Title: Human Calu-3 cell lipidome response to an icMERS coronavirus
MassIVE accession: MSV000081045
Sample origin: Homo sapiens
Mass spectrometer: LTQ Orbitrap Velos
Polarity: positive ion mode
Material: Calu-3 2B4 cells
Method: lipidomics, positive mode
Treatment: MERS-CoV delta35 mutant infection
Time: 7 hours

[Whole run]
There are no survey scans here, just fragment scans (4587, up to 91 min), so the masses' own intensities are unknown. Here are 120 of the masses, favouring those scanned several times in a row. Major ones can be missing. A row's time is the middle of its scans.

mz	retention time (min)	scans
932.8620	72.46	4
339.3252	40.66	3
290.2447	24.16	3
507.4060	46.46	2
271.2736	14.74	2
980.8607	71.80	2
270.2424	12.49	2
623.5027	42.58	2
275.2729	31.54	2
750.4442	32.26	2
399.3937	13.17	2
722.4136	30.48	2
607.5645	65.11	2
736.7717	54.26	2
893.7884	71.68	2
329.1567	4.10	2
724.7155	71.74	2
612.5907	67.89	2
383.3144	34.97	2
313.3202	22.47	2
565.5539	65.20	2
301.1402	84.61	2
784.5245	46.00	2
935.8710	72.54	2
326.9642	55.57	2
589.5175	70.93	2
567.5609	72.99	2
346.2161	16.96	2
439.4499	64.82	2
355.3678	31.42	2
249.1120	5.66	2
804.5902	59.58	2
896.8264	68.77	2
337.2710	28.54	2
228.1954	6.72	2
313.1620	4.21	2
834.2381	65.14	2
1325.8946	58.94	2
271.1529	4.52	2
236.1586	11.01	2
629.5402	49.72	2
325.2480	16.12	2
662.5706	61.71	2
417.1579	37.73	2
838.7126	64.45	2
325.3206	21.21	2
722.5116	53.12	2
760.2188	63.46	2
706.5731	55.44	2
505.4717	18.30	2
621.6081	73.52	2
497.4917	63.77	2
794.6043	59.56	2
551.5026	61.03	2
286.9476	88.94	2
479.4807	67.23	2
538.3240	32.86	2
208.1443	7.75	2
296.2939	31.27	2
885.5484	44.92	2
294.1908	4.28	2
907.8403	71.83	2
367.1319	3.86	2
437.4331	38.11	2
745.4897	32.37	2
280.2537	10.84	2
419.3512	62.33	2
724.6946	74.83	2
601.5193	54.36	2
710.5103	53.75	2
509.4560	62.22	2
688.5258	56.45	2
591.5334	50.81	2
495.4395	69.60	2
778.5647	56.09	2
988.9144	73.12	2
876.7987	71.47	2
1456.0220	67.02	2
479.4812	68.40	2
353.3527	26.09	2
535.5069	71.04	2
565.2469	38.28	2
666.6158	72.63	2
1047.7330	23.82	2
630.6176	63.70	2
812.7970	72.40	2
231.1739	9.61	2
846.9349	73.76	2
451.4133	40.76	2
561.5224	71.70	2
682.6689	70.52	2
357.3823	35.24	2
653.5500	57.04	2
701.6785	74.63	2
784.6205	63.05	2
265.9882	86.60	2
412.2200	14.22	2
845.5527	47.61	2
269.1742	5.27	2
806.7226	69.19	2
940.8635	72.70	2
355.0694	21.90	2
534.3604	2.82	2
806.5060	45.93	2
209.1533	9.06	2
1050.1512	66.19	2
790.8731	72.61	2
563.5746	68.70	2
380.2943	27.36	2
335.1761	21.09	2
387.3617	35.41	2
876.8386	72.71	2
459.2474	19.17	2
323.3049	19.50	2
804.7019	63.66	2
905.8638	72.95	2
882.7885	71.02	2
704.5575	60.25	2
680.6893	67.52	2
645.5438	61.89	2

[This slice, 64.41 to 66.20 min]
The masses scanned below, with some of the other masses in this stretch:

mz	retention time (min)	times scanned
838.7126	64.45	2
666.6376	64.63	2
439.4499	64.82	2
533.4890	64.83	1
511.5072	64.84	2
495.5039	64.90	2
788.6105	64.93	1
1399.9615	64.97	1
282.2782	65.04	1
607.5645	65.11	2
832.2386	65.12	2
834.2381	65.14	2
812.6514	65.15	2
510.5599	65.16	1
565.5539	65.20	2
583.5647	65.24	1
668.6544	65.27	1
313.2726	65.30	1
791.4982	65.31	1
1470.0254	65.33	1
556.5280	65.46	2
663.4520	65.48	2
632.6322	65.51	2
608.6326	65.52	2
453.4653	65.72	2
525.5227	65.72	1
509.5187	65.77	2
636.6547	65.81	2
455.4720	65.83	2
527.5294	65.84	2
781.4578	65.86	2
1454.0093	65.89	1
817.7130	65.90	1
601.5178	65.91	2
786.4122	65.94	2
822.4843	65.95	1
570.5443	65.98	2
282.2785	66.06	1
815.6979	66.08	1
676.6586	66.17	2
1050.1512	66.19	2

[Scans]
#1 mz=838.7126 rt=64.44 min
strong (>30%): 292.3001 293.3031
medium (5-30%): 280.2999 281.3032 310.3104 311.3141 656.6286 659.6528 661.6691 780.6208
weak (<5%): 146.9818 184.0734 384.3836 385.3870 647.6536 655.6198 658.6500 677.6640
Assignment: Tentatively the lipid HexCer 44:2;O2 (C50H95NO8, [M+H]+).
Peak formulas, by exact mass: 280.2999: C19H38N+; 292.3001: C20H38N+; 310.3104: C20H40NO+

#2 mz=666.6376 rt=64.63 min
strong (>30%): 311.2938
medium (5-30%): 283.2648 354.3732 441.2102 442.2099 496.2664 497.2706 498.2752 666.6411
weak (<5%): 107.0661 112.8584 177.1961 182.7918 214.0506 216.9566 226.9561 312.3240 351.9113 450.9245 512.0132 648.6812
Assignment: Ion formula probably C42H84NO4+. This scan alone may not settle the call.
Peak formulas, by exact mass: 311.2938: C20H39O2+; 354.3732: C23H48NO+; 666.6411: C42H84NO4+ precursor

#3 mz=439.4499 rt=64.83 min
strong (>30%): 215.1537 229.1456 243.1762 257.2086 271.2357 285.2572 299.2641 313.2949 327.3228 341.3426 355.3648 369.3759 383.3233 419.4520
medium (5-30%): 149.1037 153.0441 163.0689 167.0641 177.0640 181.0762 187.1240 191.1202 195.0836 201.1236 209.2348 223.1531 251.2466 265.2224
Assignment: Ion formula probably C29H59O2+. This scan alone may not settle the call. Much of the strong signal is not assigned to this ion.

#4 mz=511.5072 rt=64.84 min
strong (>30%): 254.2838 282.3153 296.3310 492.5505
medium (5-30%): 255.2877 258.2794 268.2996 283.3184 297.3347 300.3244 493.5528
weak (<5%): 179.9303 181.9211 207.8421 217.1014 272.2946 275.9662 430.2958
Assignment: Ion formula C33H67O3+; adduct and structure open. This scan alone may not settle the call.

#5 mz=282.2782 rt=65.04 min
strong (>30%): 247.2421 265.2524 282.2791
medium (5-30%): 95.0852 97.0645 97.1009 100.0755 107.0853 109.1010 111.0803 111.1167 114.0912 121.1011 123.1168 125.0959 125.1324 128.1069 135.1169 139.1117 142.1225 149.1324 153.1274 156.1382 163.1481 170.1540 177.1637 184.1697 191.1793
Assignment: [M+H]+ of FA 18:1 amide, C18H35NO; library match, given at the level the spectrum supports. Double-bond position and branching are not determined.
Peak formulas, by exact mass: 95.0852: C7H11+; 97.0645: C6H9O+; 97.1009: C7H13+; 100.0755: C5H10NO+; 107.0853: C8H11+; 109.1010: C8H13+; 111.0803: C7H11O+; 111.1167: C8H15+; 114.0912: C6H12NO+; 121.1011: C9H13+; 123.1168: C9H15+; 125.0959: C8H13O+; 125.1324: C9H17+; 128.1069: C7H14NO+; 135.1169: C10H15+; 139.1117: C9H15O+; 142.1225: C8H16NO+; 149.1324: C11H17+; 153.1274: C10H17O+; 156.1382: C9H18NO+; 170.1540: C10H20NO+; 184.1697: C11H22NO+ loss of C7H14; 247.2421: C18H31+ loss of H2O + NH3; 265.2524: C18H33O+ loss of NH3; 282.2791: C18H36NO+ precursor

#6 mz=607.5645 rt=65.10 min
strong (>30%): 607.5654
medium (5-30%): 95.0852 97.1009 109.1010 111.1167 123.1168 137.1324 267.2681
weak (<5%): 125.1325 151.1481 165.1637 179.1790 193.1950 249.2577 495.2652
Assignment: Ion formula C39H75O4+; adduct and structure open.
Peak formulas, by exact mass: 95.0852: C7H11+; 97.1009: C7H13+; 109.1010: C8H13+; 111.1167: C8H15+; 123.1168: C9H15+; 125.1325: C9H17+; 137.1324: C10H17+; 151.1481: C11H19+; 165.1637: C12H21+; 179.1790: C13H23+; 249.2577: C18H33+; 267.2681: C18H35O+; 607.5654: C39H75O4+ precursor

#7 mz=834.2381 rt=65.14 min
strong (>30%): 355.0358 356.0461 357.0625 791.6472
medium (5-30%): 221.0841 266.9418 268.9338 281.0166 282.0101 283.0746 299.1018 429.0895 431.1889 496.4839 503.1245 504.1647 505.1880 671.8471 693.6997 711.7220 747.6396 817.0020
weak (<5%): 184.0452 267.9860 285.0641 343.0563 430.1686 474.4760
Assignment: Reads as siloxane background ion. This scan alone may not settle the call.

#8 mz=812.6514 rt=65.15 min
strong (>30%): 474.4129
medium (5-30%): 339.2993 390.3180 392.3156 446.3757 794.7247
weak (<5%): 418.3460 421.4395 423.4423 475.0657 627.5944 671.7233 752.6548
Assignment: Ion formula C47H91NO7P+; adduct and structure open. This scan alone may not settle the call.

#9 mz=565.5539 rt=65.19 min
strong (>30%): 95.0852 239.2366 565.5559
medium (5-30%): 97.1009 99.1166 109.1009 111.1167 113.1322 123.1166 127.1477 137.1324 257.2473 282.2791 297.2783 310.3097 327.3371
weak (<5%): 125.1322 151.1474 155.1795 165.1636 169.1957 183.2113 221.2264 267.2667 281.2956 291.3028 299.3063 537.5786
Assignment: Candidate ion formulas, none certain: C37H73O3+, score 0.79. The first would be C37H72O3 as [M+H]+. Assuming C37H73O3+: fragments: 297.2783 C19H37O2+, 257.2473 C16H33O2+, 239.2366 C16H31O+, 221.2264 C16H29+, 183.2113 C13H27+, 169.1957 C12H25+, 165.1636 C12H21+, 155.1795 C11H23+, 151.1474 C11H19+, 137.1324 C10H17+, 127.1477 C9H19+, 125.1322 C9H17+, 123.1166 C9H15+, 113.1322 C8H17+, 111.1167 C8H15+, 109.1009 C8H13+, 99.1166 C7H15+, 97.1009 C7H13+, 95.0852 C7H11+.

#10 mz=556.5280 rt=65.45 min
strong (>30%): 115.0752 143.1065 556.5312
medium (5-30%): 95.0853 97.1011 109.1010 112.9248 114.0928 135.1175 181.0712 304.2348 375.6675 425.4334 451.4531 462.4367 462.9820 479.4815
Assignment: Ion formula probably C34H70NO4+.
Peak formulas, by exact mass: 95.0853: C7H11+; 97.1011: C7H13+; 109.1010: C8H13+; 115.0752: C6H11O2+; 135.1175: C10H15+; 143.1065: C8H15O2+; 425.4334: C28H57O2+; 479.4815: C32H63O2+ loss of C2H7NO2; 556.5312: C34H70NO4+ precursor

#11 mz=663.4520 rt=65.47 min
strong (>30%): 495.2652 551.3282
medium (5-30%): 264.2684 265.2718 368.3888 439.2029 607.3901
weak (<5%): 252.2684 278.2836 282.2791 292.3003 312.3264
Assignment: [M+H]+ of C42H63O4P; probably Tris(2,4-di-tert-butylphenyl)phosphate, CC(C)(C)c1ccc(OP(=O)(Oc2ccc(C(C)(C)C)cc2C(C)(C)C)Oc2ccc(C(C)(C)C)cc2C(C)(C)C)c(C(C)(C)C)c1 or a near isomer. Likely class: Organic phosphoric acids and derivatives.
Peak formulas, by exact mass: 439.2029: C26H32O4P+; 495.2652: C30H40O4P+; 551.3282: C34H48O4P+; 607.3901: C38H56O4P+ loss of C4H8
Candidates for C42H63O4P [M+H]+, with the chance of each: Tris(2,4-di-tert-butylphenyl)phosphate, CC(C)(C)c1ccc(OP(=O)(Oc2ccc(C(C)(C)C)cc2C(C)(C)C)Oc2ccc(C(C)(C)C)cc2C(C)(C)C)c(C(C)(C)C)c1 (0.39); tris(3,5-ditert-butylphenyl) phosphate, CC(C)(C)c1cc(OP(=O)(Oc2cc(C(C)(C)C)cc(C(C)(C)C)c2)Oc2cc(C(C)(C)C)cc(C(C)(C)C)c2)cc(C(C)(C)C)c1 (0.04); not listed (0.57)

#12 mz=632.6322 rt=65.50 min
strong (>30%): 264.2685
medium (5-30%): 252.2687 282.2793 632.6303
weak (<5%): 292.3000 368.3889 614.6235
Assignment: Level 3: Cer 18:1;O2/24:0 | C42H83NO3 | [M+H-H2O]+.
Peak formulas, by exact mass: 252.2687: C17H34N+; 264.2685: C18H34N+; 282.2793: C18H36NO+; 292.3000: C20H38N+; 632.6303: C42H82NO2+ precursor

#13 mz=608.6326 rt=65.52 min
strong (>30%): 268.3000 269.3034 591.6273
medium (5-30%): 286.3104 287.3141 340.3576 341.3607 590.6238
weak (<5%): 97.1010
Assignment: Ion C40H82NO2+, likely [M+H]+ of C40H81NO2; structure open.
Peak formulas, by exact mass: 268.3000: C18H38N+; 286.3104: C18H40NO+; 340.3576: C22H46NO+; 590.6238: C40H80NO+ loss of H2O
Candidates for C40H81NO2 [M+H]+, with the chance of each: N-[(2S,3R)-3-hydroxyoctadecan-2-yl]docosanamide, CCCCCCCCCCCCCCCCCCCCCC(=O)NC(C)C(O)CCCCCCCCCCCCCCC (0.22); CCCCCCCCCCCCCCCCCCCCCC(=O)NC(CO)CCCCCCCCCCCCCCCC (in silico) (0.03); not listed (0.75)

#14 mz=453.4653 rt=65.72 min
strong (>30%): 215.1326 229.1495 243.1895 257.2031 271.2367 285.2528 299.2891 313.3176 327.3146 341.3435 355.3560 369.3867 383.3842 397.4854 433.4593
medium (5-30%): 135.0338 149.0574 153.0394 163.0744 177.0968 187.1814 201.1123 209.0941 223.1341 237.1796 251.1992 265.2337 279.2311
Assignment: Ion formula probably C30H61O2+. Much of the strong signal is not assigned to this ion.

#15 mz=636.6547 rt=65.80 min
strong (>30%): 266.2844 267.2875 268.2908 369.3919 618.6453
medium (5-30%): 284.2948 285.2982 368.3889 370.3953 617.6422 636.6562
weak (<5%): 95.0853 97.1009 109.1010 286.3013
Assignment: Ion formula probably C42H84NO2+. What was isolated is the M+2 isotope of that ion.

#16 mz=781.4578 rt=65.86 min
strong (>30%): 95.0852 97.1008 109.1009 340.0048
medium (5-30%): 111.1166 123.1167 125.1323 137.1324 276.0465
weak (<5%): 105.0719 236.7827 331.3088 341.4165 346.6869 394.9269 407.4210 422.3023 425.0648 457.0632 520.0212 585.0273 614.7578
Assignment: Small ions: 137.1324 C10H17+, 125.1323 C9H17+, 123.1167 C9H15+, 111.1166 C8H15+, 109.1009 C8H13+, 97.1008 C7H13+, 95.0852 C7H11+.

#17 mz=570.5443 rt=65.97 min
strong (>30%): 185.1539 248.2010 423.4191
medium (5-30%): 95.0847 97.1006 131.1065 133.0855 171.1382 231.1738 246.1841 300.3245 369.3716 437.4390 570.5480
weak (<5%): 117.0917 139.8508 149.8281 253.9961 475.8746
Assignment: Ion formula probably C35H72NO4+.
Peak formulas, by exact mass: 95.0847: C7H11+; 97.1006: C7H13+; 117.0917: C6H13O2+; 131.1065: C7H15O2+; 171.1382: C10H19O2+; 185.1539: C11H21O2+; 231.1738: C16H23O+; 248.2010: C16H26NO+; 369.3716: C24H49O2+; 423.4191: C28H55O2+; 570.5480: C35H72NO4+ precursor

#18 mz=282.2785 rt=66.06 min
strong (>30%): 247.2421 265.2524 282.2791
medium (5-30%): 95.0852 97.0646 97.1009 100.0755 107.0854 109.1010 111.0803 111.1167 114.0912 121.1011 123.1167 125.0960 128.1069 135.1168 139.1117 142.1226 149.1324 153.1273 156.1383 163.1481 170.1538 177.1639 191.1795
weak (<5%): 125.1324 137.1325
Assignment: [M+H]+ of FA 18:1 amide, C18H35NO; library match, given at the level the spectrum supports.
Peak formulas, by exact mass: 95.0852: C7H11+; 97.0646: C6H9O+; 97.1009: C7H13+; 100.0755: C5H10NO+; 107.0854: C8H11+; 109.1010: C8H13+; 111.0803: C7H11O+; 111.1167: C8H15+; 114.0912: C6H12NO+; 121.1011: C9H13+; 123.1167: C9H15+; 125.0960: C8H13O+; 125.1324: C9H17+; 128.1069: C7H14NO+; 135.1168: C10H15+; 137.1325: C10H17+; 139.1117: C9H15O+; 142.1226: C8H16NO+; 149.1324: C11H17+; 153.1273: C10H17O+; 156.1383: C9H18NO+; 170.1538: C10H20NO+; 247.2421: C18H31+ loss of H2O + NH3; 265.2524: C18H33O+ loss of NH3; 282.2791: C18H36NO+ precursor

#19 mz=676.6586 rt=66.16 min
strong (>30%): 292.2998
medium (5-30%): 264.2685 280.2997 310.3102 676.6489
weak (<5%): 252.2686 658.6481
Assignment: Ion C44H86NO3+, likely [M+H]+ of C44H85NO3; structure open.
Peak formulas, by exact mass: 264.2685: C18H34N+; 280.2997: C19H38N+; 292.2998: C20H38N+; 310.3102: C20H40NO+; 658.6481: C44H84NO2+ loss of H2O

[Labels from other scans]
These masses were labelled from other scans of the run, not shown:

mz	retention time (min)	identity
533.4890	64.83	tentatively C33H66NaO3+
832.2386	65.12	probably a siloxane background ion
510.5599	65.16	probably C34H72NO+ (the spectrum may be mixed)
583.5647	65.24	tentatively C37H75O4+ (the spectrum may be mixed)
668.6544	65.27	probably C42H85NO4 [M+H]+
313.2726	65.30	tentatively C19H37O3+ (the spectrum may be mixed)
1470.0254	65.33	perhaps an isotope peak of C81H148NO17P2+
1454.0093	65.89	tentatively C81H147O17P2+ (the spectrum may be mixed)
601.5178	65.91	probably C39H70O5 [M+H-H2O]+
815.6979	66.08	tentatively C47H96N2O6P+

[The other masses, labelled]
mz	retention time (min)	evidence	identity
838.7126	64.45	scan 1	tentatively HexCer 44:2;O2, C50H95NO8 [M+H]+
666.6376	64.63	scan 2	tentatively C42H84NO4+
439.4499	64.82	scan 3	tentatively C29H59O2+ (the spectrum may be mixed)
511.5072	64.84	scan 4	probably C33H67O3+
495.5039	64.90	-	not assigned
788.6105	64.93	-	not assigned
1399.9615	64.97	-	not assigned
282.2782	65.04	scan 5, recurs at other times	putatively FA 18:1 amide, C18H35NO [M+H]+, usually a lab contaminant (perhaps background, or a peak's tail)
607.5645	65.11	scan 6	C39H75O4+
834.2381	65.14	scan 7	probably a siloxane background ion
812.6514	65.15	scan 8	probably C47H91NO7P+
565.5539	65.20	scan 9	not assigned
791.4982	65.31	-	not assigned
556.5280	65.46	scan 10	tentatively C34H70NO4+
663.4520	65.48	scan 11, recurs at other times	likely Tris(2,4-di-tert-butylphenyl)phosphate or an isomer, C42H63O4P [M+H]+, usually a lab contaminant (perhaps background, or a peak's tail)
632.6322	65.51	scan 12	Cer 18:1;O2/24:0, C42H83NO3 [M+H-H2O]+
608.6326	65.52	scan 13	probably C40H81NO2 [M+H]+
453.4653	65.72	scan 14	tentatively C30H61O2+ (the spectrum may be mixed)
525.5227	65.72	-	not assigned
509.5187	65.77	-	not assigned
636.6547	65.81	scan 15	perhaps an isotope peak of C42H84NO2+
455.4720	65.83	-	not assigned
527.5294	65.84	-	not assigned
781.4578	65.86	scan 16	not assigned
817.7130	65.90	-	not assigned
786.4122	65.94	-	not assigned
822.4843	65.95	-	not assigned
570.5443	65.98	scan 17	tentatively C35H72NO4+
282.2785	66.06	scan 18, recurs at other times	putatively FA 18:1 amide, C18H35NO [M+H]+, usually a lab contaminant (perhaps background, or a peak's tail)
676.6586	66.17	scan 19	probably C44H85NO3 [M+H]+
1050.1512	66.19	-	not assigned